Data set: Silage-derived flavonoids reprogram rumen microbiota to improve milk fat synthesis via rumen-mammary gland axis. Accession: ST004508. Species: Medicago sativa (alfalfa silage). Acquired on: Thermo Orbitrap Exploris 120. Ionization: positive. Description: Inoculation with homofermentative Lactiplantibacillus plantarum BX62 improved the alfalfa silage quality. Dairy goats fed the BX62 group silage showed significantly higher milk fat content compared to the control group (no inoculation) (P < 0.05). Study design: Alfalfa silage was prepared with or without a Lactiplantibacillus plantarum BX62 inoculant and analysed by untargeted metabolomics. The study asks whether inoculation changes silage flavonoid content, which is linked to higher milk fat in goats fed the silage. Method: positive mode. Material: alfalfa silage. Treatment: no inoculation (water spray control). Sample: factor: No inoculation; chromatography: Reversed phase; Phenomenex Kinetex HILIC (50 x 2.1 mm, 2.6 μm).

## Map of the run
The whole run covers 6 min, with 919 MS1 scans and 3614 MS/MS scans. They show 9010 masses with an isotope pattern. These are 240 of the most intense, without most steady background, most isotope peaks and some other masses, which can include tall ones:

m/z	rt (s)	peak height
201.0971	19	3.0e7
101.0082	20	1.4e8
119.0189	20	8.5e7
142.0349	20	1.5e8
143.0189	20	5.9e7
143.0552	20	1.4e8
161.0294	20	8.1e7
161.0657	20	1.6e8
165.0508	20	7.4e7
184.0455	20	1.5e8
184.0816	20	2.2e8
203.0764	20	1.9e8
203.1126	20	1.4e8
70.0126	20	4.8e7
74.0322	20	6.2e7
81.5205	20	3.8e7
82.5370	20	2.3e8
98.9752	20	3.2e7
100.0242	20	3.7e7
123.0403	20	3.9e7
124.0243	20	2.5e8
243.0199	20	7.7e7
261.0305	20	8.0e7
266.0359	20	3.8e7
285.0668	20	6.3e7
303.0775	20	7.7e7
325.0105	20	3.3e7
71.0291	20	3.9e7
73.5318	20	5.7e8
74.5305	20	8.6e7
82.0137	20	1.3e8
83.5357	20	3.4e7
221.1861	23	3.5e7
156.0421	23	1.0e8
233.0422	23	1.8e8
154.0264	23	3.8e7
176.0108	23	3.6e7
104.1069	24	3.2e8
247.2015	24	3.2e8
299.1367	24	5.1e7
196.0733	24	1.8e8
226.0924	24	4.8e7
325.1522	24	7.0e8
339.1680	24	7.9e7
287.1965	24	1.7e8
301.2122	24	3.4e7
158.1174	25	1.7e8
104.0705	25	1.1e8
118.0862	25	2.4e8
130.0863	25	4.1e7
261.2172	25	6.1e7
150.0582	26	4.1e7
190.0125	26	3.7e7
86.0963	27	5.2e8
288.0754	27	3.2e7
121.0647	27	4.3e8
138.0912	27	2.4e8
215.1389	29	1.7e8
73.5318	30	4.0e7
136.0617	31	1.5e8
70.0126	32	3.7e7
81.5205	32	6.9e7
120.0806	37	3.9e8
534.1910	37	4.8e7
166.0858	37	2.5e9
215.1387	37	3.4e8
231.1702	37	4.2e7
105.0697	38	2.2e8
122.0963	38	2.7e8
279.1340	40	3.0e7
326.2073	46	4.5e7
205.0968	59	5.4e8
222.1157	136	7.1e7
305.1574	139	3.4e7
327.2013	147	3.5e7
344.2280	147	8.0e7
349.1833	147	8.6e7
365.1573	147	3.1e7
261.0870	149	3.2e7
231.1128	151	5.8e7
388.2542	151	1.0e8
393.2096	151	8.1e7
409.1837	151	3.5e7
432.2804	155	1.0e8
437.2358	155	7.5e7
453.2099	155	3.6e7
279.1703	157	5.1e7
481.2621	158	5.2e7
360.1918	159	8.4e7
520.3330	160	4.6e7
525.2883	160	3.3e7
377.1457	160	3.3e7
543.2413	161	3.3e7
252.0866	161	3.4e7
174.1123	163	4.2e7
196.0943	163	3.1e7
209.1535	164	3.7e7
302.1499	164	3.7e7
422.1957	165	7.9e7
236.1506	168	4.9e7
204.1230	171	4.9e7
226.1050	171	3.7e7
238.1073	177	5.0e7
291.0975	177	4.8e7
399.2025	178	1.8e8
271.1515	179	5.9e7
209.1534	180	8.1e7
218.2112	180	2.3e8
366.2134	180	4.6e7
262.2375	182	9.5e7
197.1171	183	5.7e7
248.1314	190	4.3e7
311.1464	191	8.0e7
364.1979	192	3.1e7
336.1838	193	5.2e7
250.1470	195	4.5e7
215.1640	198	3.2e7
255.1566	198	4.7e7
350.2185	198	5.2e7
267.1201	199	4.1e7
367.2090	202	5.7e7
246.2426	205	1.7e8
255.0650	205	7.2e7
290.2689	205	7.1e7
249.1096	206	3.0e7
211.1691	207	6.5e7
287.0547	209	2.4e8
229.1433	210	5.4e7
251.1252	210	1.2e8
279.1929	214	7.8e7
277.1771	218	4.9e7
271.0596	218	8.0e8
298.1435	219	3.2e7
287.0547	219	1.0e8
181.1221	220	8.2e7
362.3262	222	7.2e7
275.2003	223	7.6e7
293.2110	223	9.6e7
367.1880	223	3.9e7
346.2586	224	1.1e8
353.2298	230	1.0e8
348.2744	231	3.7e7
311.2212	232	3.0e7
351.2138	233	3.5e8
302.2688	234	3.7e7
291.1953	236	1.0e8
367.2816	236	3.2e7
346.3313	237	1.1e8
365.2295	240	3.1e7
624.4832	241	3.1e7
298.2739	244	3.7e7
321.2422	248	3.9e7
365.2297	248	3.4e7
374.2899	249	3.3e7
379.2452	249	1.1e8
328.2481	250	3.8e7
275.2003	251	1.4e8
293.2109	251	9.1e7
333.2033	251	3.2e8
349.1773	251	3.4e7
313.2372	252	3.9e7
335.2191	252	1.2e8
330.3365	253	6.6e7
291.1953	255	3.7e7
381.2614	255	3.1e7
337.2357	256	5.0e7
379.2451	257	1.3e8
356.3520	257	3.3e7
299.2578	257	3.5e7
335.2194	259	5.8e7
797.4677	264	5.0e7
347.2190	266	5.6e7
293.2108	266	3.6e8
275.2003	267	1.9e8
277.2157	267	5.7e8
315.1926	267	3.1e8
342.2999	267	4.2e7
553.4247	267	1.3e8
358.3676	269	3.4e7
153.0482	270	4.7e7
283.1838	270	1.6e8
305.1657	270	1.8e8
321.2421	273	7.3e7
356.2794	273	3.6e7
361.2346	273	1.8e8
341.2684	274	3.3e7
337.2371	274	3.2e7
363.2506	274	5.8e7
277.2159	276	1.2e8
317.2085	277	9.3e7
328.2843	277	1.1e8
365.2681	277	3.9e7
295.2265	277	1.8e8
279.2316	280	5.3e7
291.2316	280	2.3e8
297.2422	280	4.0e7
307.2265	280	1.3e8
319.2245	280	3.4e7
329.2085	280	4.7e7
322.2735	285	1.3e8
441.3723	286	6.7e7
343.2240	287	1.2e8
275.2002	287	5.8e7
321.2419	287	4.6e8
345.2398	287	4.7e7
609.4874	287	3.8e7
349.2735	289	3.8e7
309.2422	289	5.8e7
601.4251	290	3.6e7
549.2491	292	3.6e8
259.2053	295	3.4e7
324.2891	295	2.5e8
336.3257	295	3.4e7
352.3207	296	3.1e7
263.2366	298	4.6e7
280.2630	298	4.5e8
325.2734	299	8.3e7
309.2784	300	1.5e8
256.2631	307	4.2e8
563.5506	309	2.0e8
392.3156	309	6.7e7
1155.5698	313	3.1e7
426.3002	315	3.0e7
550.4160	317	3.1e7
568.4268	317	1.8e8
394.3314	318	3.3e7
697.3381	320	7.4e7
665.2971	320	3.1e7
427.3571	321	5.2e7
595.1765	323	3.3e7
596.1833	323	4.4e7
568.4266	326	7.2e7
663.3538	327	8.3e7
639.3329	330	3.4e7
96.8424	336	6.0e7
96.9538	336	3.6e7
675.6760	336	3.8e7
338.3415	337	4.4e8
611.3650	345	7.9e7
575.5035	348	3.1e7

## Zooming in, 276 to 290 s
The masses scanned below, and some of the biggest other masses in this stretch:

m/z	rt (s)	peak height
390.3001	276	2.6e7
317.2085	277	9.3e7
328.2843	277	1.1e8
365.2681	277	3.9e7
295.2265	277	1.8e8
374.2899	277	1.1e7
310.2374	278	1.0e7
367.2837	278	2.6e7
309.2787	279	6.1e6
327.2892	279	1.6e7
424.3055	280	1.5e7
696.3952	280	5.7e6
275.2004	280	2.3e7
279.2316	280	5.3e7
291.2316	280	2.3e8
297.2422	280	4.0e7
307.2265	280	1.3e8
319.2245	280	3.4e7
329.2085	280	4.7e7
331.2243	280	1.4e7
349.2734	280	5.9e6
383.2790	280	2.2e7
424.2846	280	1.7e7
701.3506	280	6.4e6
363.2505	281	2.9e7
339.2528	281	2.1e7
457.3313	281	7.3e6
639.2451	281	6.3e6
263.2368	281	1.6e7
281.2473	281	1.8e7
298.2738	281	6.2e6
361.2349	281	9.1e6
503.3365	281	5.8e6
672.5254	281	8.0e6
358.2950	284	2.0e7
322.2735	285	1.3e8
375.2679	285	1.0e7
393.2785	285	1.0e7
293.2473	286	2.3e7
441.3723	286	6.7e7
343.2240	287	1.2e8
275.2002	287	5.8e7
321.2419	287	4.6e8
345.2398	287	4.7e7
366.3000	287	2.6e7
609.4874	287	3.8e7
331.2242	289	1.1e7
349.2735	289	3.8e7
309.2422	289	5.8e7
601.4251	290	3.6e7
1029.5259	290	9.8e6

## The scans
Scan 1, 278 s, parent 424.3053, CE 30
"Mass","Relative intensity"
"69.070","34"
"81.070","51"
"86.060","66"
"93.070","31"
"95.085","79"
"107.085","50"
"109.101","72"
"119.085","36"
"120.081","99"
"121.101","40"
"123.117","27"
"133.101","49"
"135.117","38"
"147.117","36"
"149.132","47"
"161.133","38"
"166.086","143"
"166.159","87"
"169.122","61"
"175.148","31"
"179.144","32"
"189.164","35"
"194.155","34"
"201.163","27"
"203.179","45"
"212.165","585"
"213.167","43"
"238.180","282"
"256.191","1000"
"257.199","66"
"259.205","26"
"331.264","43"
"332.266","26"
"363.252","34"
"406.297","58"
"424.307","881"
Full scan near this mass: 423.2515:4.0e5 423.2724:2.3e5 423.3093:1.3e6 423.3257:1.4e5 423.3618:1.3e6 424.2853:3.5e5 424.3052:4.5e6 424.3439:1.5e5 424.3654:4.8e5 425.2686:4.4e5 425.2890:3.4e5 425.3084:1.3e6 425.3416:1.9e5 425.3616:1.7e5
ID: Assigned ions: 256.191 C14H26NO3+, 212.165 C12H22NO2+. Best ion formula, uncertain: C24H42NO5+.

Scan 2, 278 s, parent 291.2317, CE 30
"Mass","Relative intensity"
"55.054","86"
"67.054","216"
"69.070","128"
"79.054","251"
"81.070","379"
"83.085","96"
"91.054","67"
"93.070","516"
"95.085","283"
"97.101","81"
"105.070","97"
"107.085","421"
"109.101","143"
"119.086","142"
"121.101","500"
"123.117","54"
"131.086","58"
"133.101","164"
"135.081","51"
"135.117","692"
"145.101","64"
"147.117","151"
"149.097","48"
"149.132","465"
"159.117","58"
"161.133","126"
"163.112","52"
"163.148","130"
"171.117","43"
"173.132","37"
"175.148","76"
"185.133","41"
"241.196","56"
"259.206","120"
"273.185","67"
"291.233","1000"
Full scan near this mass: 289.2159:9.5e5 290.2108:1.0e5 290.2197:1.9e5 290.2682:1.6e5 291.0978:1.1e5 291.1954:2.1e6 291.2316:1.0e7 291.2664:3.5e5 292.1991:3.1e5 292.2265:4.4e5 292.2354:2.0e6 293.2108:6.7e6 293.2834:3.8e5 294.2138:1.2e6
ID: Peaks explained: 149.132 C11H17+, 135.117 C10H15+, 121.101 C9H13+, 93.070 C7H9+. The ion is C19H31O2+. Class: Fatty Acyls.

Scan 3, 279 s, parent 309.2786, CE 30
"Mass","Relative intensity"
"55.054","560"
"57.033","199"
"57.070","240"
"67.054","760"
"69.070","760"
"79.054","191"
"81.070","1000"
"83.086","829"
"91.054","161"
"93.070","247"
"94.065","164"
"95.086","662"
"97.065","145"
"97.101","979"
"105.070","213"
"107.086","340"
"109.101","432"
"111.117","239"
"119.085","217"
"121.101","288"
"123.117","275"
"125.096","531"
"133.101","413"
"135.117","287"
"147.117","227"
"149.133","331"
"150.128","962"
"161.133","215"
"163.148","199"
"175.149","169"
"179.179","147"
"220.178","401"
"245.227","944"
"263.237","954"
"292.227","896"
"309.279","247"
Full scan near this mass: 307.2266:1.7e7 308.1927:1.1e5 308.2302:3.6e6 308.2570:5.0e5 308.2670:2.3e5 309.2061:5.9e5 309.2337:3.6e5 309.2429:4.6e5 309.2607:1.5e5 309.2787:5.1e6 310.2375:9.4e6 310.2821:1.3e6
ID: Neutral losses: C2H6O to 263.237. Assigned product ions: 263.237 C18H31O+, 97.101 C7H13+, 81.070 C6H9+. Probably FA 18:2 ethyl ester, C20H36O2, as [M+H]+.

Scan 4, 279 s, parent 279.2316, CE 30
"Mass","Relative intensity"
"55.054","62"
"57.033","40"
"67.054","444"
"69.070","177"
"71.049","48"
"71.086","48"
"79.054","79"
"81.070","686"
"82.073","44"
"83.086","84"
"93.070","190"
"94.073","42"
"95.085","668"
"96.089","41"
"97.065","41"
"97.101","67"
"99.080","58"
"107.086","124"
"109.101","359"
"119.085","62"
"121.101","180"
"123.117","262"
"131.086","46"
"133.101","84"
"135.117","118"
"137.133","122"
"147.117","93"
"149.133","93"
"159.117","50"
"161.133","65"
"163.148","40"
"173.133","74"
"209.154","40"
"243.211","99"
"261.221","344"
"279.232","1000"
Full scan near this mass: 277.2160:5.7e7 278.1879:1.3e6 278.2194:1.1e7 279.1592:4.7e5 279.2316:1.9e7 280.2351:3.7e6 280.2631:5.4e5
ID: Assigned product ions: 109.101 C8H13+, 95.085 C7H11+, 81.070 C6H9+, 67.054 C5H7+. The ion is C18H31O2+. Class: Fatty Acyls.

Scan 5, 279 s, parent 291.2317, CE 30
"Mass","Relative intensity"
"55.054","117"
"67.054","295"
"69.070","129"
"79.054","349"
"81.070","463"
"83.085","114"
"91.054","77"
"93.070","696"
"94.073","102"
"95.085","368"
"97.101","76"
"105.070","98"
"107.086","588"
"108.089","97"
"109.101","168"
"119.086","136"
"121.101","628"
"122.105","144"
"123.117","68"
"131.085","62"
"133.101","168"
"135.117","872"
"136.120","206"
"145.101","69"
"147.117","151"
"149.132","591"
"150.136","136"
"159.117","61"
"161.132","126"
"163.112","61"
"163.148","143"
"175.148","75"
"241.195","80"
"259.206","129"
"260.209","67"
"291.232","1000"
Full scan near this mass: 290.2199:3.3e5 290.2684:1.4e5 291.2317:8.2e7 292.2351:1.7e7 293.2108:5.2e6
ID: Peaks explained: 135.117 C10H15+, 121.101 C9H13+, 93.070 C7H9+. The ion is C19H31O2+. Class: Fatty Acyls.

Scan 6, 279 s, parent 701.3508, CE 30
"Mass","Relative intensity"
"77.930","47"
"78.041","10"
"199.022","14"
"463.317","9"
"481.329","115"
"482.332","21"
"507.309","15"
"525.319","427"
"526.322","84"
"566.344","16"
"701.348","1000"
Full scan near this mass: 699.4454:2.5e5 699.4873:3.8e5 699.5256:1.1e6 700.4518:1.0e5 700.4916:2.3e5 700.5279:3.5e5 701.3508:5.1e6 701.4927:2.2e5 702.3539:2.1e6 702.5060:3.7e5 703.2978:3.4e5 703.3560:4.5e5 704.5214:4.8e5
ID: Assigned ions: 525.319 C30H46NaO6+, 481.329 C29H46NaO4+. C36H54NaO12+; most likely C36H54O12 as [M+Na]+. No structure assigned.

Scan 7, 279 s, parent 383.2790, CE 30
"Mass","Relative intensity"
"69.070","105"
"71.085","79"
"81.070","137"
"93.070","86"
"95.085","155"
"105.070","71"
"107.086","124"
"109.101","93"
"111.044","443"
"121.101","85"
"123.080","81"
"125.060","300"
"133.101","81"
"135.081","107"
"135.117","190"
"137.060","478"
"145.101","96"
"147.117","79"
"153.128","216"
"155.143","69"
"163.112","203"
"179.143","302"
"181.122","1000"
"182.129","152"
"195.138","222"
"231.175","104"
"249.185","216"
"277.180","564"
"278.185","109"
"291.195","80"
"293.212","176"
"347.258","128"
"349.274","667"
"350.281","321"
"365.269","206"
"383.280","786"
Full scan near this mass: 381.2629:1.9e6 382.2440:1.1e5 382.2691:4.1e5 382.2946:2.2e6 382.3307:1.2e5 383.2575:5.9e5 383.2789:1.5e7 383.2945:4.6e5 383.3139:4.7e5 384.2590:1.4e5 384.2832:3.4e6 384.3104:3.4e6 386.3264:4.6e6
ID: Peaks explained: 181.122 C11H17O2+, 179.143 C12H19O+, 137.060 C8H9O2+, 111.044 C6H7O2+. C22H39O5+; most likely C22H38O5 as [M+H]+. No structure assigned.

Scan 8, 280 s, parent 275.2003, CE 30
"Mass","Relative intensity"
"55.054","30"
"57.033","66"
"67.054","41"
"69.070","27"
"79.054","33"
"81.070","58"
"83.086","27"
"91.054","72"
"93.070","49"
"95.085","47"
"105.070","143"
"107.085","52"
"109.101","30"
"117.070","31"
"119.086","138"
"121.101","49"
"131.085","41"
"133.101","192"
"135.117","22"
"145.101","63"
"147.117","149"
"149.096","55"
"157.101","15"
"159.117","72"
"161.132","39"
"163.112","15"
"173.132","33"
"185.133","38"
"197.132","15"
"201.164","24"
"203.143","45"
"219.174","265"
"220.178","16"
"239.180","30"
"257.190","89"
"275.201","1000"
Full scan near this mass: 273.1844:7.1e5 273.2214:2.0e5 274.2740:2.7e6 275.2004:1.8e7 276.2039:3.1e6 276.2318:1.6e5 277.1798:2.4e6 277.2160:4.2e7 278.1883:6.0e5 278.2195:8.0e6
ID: Fragments: 219.174 C15H23O+, 147.117 C11H15+, 133.101 C10H13+. The ion is C18H27O2+. Class: Fatty Acyls. May be an in-source fragment.

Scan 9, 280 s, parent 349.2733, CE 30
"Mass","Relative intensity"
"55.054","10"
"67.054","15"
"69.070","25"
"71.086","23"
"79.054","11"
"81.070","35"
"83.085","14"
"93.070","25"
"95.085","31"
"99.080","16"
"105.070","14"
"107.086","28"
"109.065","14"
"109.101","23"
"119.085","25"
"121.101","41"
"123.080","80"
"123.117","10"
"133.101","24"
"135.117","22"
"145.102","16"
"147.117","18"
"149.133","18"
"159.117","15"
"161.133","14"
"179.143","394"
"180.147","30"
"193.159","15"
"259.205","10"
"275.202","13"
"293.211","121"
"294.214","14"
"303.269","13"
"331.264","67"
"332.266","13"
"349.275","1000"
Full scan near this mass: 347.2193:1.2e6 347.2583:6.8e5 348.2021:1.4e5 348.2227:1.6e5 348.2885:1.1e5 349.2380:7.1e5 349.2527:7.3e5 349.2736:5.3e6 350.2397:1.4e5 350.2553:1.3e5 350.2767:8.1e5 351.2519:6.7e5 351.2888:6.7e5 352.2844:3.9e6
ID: Neutral losses: H2O to 331.264, C4H8 to 293.211. Fragments: 293.211 C18H29O3+, 179.143 C12H19O+, 123.080 C8H11O+. [M+H]+ of C22H36O3; a weak lead is 12,15-Epoxy-13,14-dimethyleicosa-10,12,14-trienoic acid, CCCCCc1oc(C=CCCCCCCCCC(=O)O)c(C)c1C or something close to it.
Candidates for C22H36O3 [M+H]+, with the chance of each: 12,15-Epoxy-13,14-dimethyleicosa-10,12,14-trienoic acid, CCCCCc1oc(C=CCCCCCCCCC(=O)O)c(C)c1C, p=0.28; something else, p=0.72

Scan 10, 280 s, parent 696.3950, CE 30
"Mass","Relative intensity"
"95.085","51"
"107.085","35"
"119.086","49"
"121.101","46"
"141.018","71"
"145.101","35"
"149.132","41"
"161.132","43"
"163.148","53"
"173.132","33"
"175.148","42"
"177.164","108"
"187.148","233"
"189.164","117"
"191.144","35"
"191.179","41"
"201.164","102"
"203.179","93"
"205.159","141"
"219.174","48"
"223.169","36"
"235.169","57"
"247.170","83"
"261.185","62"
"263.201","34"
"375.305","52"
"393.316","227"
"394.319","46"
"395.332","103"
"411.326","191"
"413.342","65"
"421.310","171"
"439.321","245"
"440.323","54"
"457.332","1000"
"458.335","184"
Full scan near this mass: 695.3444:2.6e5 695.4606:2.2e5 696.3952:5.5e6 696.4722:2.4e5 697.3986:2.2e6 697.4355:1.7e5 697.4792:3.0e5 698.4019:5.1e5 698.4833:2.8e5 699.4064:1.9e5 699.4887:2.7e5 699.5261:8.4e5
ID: Elutes with scan 6, and the two masses fit one molecule, C36H54O12, as [M+Na]+ there and [M+NH4]+ here. Fragment formulas: 457.332 C29H45O4+, 439.321 C29H43O3+, 187.148 C14H19+. [M+NH4]+ of C36H54O12; probably Medicagenic acid 3-O-b-glucuronide, CC1(C)CCC2(C(=O)O)CCC3(C)C(=CCC4C5(C)CC(O)C(OC6OC(C(=O)O)C(O)C(O)C6O)C(C)(C(=O)O)C5CCC43C)C2C1 or a near isomer.
Candidates for C36H54O12 [M+NH4]+, with the chance of each: Medicagenic acid 3-O-b-glucuronide, CC1(C)CCC2(C(=O)O)CCC3(C)C(=CCC4C5(C)CC(O)C(OC6OC(C(=O)O)C(O)C(O)C6O)C(C)(C(=O)O)C5CCC43C)C2C1, p=0.10; something else, p=0.90

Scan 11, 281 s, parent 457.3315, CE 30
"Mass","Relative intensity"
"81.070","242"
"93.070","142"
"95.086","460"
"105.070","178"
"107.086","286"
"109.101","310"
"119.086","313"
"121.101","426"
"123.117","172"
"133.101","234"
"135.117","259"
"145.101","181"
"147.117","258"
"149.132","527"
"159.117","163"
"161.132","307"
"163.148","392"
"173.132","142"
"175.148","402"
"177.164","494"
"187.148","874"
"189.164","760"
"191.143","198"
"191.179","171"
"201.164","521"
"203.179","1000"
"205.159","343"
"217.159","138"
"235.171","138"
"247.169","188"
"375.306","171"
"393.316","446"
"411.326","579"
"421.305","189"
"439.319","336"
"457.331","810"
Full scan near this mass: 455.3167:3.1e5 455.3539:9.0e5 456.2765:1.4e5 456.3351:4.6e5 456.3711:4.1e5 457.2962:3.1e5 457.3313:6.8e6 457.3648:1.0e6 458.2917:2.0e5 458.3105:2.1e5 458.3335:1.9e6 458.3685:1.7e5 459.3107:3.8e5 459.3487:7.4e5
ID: Comes out with scan 10, whose fragments include this mass, so it may be a piece formed before the scan. Going by this scan only: Fragments: 411.326 C28H43O2+, 203.179 C15H23+, 189.164 C14H21+, 187.148 C14H19+. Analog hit: Platanic acid | CC(=O)C1CCC2(C(=O)O)CCC3(C)C(CCC4C5(C)CCC(O)C(C)(C)C5CCC43C)C12 | [M+H]+ | delta -2.0157 | -H2. 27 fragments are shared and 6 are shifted. That gives C29H44O4 ([M+H]+). The formula is firmer than the structure.

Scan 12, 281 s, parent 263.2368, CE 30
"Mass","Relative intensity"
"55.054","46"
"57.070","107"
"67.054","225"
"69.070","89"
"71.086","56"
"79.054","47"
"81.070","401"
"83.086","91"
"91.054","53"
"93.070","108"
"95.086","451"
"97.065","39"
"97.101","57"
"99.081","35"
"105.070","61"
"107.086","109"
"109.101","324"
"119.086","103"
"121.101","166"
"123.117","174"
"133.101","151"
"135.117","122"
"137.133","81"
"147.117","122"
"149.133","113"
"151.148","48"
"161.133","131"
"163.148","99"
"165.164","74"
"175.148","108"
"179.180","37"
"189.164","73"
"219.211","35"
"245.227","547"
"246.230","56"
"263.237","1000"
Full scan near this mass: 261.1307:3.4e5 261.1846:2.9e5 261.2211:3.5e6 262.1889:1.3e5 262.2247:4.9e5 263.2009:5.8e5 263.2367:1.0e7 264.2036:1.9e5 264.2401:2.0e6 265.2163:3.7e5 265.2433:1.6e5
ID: Assigned ions: 245.227 C18H29+, 95.086 C7H11+. The ion is C18H31O+. Class: Fatty Acyls.

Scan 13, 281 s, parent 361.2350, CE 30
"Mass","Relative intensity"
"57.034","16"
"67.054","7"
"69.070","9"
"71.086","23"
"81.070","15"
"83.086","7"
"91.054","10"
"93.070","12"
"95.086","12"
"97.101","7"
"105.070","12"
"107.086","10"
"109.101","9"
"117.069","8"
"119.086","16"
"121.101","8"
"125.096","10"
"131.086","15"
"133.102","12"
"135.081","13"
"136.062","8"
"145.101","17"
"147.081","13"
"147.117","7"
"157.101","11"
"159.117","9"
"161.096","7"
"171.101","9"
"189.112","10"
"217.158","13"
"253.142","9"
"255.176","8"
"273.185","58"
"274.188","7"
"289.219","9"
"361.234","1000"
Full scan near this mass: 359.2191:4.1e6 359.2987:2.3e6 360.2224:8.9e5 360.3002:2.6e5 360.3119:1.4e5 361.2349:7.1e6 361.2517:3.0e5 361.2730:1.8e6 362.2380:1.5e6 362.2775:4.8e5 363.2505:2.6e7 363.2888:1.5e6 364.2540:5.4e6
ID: The ion is C20H34NaO4+. A better scan would help confirm this.

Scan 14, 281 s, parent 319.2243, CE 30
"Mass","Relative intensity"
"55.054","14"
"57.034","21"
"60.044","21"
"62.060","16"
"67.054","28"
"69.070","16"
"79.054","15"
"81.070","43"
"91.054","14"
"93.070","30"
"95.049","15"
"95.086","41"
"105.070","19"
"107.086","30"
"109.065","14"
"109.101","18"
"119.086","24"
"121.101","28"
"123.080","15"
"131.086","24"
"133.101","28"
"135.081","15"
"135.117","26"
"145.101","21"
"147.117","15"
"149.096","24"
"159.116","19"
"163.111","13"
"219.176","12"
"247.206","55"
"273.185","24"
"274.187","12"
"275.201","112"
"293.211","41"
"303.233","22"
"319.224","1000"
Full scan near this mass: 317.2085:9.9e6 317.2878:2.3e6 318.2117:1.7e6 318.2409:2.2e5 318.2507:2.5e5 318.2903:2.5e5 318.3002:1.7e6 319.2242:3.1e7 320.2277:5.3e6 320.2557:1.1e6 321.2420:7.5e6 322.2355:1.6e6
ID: The ion is C18H32NaO3+. This ion alone may not settle the call.

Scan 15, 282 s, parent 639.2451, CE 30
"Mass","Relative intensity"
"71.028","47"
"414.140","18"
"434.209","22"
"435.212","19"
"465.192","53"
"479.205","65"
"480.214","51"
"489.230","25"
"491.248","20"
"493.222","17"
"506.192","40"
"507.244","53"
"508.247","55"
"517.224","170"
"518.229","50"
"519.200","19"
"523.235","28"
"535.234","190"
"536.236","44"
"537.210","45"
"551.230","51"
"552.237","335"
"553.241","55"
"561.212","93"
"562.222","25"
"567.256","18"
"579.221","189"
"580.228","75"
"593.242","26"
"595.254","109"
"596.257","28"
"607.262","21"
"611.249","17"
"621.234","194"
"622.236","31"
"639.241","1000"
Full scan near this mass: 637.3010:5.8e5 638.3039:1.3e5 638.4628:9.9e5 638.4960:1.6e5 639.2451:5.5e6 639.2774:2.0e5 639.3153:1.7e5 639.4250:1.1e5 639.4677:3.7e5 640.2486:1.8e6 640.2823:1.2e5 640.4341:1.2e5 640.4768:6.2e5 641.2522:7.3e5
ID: Peaks explained: 621.234 C32H37ClF3N2O5+, 552.237 C32H33F3NO4+, 535.234 C29H35ClF3N2O2+. Precursor ion composition C32H39ClF3N2O6+; no structure assigned.

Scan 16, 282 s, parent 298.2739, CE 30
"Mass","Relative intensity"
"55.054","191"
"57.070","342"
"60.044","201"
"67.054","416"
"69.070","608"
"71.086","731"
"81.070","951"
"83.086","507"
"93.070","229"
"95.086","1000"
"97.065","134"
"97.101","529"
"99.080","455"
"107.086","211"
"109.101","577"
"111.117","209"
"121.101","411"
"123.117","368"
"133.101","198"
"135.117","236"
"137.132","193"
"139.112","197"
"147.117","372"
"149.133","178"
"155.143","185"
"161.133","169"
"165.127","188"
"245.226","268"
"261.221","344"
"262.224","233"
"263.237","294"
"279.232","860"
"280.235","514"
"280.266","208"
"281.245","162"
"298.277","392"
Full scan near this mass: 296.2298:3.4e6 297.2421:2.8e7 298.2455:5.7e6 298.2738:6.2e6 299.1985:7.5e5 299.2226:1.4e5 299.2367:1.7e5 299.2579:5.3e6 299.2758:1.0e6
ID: Assigned product ions: 95.086 C7H11+, 81.070 C6H9+. The ion is C18H36NO2+.

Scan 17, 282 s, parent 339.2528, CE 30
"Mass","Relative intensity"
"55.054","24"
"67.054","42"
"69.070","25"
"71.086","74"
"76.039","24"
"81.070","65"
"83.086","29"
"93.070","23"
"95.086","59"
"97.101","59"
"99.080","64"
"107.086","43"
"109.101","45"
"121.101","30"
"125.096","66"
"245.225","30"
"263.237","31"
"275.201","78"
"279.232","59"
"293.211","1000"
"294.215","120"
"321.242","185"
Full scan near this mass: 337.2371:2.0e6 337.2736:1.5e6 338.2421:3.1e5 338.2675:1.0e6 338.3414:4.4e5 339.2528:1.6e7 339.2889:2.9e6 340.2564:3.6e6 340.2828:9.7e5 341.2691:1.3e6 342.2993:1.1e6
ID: Neutral losses: H2O to 321.242, C2H6O to 293.211. Assigned ions: 321.242 C20H33O3+, 293.211 C18H29O3+. Tentatively the lipid FA 18:3;O2 ethyl ester (C20H34O4, [M+H]+).

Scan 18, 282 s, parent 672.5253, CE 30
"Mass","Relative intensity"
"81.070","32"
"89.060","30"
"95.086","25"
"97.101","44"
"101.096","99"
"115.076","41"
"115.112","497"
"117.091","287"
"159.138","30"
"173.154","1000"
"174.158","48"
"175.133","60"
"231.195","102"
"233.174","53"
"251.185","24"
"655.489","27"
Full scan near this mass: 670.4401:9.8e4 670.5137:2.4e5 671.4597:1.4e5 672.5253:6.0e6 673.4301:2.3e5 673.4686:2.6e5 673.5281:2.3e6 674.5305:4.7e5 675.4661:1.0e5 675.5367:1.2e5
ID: Fragments: 173.154 C10H21O2+, 115.112 C7H15O+. C34H74NO11+; most likely C34H70O11 as [M+NH4]+. No structure assigned. Class: Organooxygen compounds.
Candidates for C34H70O11 [M+NH4]+, with the chance of each: CCCCOC(C)COC(C)COC(C)COC(C)COC(C)COC(C)COC(C)COC(C)COC(C)COC(C)CO, p=0.15; CCCCOCC(C)OCC(C)OCC(C)OCC(C)OCC(C)OCC(C)OCC(C)OCC(C)OCC(C)OCC(C)O (in silico), p=0.12; something else, p=0.73

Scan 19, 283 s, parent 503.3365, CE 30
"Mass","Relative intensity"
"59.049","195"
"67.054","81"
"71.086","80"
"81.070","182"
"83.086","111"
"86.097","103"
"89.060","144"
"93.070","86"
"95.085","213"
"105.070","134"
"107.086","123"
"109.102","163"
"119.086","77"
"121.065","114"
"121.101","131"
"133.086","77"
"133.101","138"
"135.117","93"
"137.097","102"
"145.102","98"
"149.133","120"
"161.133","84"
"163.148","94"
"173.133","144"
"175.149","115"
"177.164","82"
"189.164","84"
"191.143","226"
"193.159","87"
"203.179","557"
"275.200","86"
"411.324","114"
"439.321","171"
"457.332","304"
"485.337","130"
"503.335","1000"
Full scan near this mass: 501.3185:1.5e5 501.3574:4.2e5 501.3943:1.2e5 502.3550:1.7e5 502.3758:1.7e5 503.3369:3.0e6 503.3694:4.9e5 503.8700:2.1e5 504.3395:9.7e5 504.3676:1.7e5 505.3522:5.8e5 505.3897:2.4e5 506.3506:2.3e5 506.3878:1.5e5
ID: Level 4: C30H47O6+.

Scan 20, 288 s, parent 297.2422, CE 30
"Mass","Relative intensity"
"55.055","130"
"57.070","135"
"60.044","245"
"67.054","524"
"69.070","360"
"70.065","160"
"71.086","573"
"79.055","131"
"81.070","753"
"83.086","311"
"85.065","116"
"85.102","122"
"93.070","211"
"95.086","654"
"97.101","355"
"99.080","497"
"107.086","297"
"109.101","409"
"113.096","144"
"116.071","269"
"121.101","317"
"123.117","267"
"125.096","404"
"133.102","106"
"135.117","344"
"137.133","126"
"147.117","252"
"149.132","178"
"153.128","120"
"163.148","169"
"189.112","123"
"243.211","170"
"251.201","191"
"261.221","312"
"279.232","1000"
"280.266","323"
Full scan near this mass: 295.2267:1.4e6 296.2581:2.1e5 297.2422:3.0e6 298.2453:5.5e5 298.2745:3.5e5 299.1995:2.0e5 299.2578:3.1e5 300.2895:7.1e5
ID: Neutral losses: H2O to 279.232, 2 H2O to 261.221, C2H6O to 251.201, 3 H2O to 243.211. Small ions: 99.080 C6H11O+, 95.086 C7H11+, 81.070 C6H9+, 71.086 C5H11+, 67.054 C5H7+. No formula scored well. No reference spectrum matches.

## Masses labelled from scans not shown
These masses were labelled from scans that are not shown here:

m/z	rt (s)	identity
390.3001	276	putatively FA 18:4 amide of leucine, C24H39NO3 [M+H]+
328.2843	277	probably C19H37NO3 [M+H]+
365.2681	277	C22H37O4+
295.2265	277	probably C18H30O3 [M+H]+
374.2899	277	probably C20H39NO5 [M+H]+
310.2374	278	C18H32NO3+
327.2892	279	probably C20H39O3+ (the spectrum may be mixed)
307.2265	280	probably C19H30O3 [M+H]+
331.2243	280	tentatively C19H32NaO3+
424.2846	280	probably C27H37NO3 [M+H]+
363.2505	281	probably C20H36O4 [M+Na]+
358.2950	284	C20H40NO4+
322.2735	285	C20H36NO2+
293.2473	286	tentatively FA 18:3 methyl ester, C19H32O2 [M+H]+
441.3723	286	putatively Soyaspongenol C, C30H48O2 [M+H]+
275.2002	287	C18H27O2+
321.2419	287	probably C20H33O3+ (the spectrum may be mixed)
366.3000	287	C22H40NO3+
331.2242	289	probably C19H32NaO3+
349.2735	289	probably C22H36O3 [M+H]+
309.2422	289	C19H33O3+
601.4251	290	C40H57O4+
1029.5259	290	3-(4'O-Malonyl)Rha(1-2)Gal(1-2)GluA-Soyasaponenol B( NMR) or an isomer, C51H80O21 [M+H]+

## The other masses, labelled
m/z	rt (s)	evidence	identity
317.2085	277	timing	probably [M+Na]+ of the molecule that gives 295.2265 (C18H30O3)
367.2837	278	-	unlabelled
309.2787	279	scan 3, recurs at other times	likely FA 18:2 ethyl ester, C20H36O2 [M+H]+ (perhaps background, or a peak's tail)
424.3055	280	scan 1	tentatively C24H42NO5+
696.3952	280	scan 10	likely Medicagenic acid 3-O-b-glucuronide or an isomer, C36H54O12 [M+NH4]+
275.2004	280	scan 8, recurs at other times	C18H27O2+ (perhaps background, or a peak's tail)
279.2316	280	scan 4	C18H31O2+
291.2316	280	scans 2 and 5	C19H31O2+
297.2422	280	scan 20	unlabelled
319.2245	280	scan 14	probably C18H32NaO3+
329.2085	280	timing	probably [M+Na]+ of the molecule that gives 307.2265 (C19H30O3)
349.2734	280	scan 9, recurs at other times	tentatively 12,15-Epoxy-13,14-dimethyleicosa-10,12,14-trienoic acid or an isomer, C22H36O3 [M+H]+ (perhaps background, or a peak's tail)
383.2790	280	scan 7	probably C22H38O5 [M+H]+
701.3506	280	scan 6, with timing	probably [M+Na]+ of the molecule that gives 696.3952 (likely Medicagenic acid 3-O-b-glucuronide or an isomer)
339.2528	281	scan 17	tentatively FA 18:3;O2 ethyl ester, C20H34O4 [M+H]+
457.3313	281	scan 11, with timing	C29H45O4+, probably an in-source fragment of the molecule that gives 696.3952 (likely Medicagenic acid 3-O-b-glucuronide or an isomer)
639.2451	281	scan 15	C32H39ClF3N2O6+
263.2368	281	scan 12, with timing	probably [M+H-H2O]+ of the molecule that gives 298.2738 (C18H32O2)
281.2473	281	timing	probably [M+H]+ of the molecule that gives 298.2738 (C18H32O2)
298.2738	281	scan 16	C18H36NO2+, which with 281.2473 and 263.2368 fits [M+NH4]+ of C18H32O2
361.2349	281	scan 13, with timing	probably [M+Na]+ of the molecule that gives 339.2528 (tentatively FA 18:3;O2 ethyl ester)
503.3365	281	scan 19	C30H47O6+
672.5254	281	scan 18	probably C34H70O11 [M+NH4]+
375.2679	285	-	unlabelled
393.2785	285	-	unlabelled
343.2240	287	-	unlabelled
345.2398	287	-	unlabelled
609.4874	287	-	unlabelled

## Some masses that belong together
- At 277 s, 2 masses probably come from one molecule, C18H30O3: 295.2265 [M+H]+ and 317.2085 [M+Na]+.
- At 280 s, 3 masses probably come from one molecule, likely Medicagenic acid 3-O-b-glucuronide or an isomer (C36H54O12): 696.3952 [M+NH4]+, 701.3506 [M+Na]+ and 457.3313 fragment.
- At 280 s, 2 masses probably come from one molecule, C19H30O3: 307.2265 [M+H]+ and 329.2085 [M+Na]+.
- At 281 s, 2 masses probably come from one molecule, tentatively FA 18:3;O2 ethyl ester (C20H34O4): 339.2528 [M+H]+ and 361.2349 [M+Na]+.
- At 281 s, 3 masses probably come from one molecule, C18H32O2: 298.2738 [M+NH4]+, 281.2473 [M+H]+ and 263.2368 [M+H-H2O]+.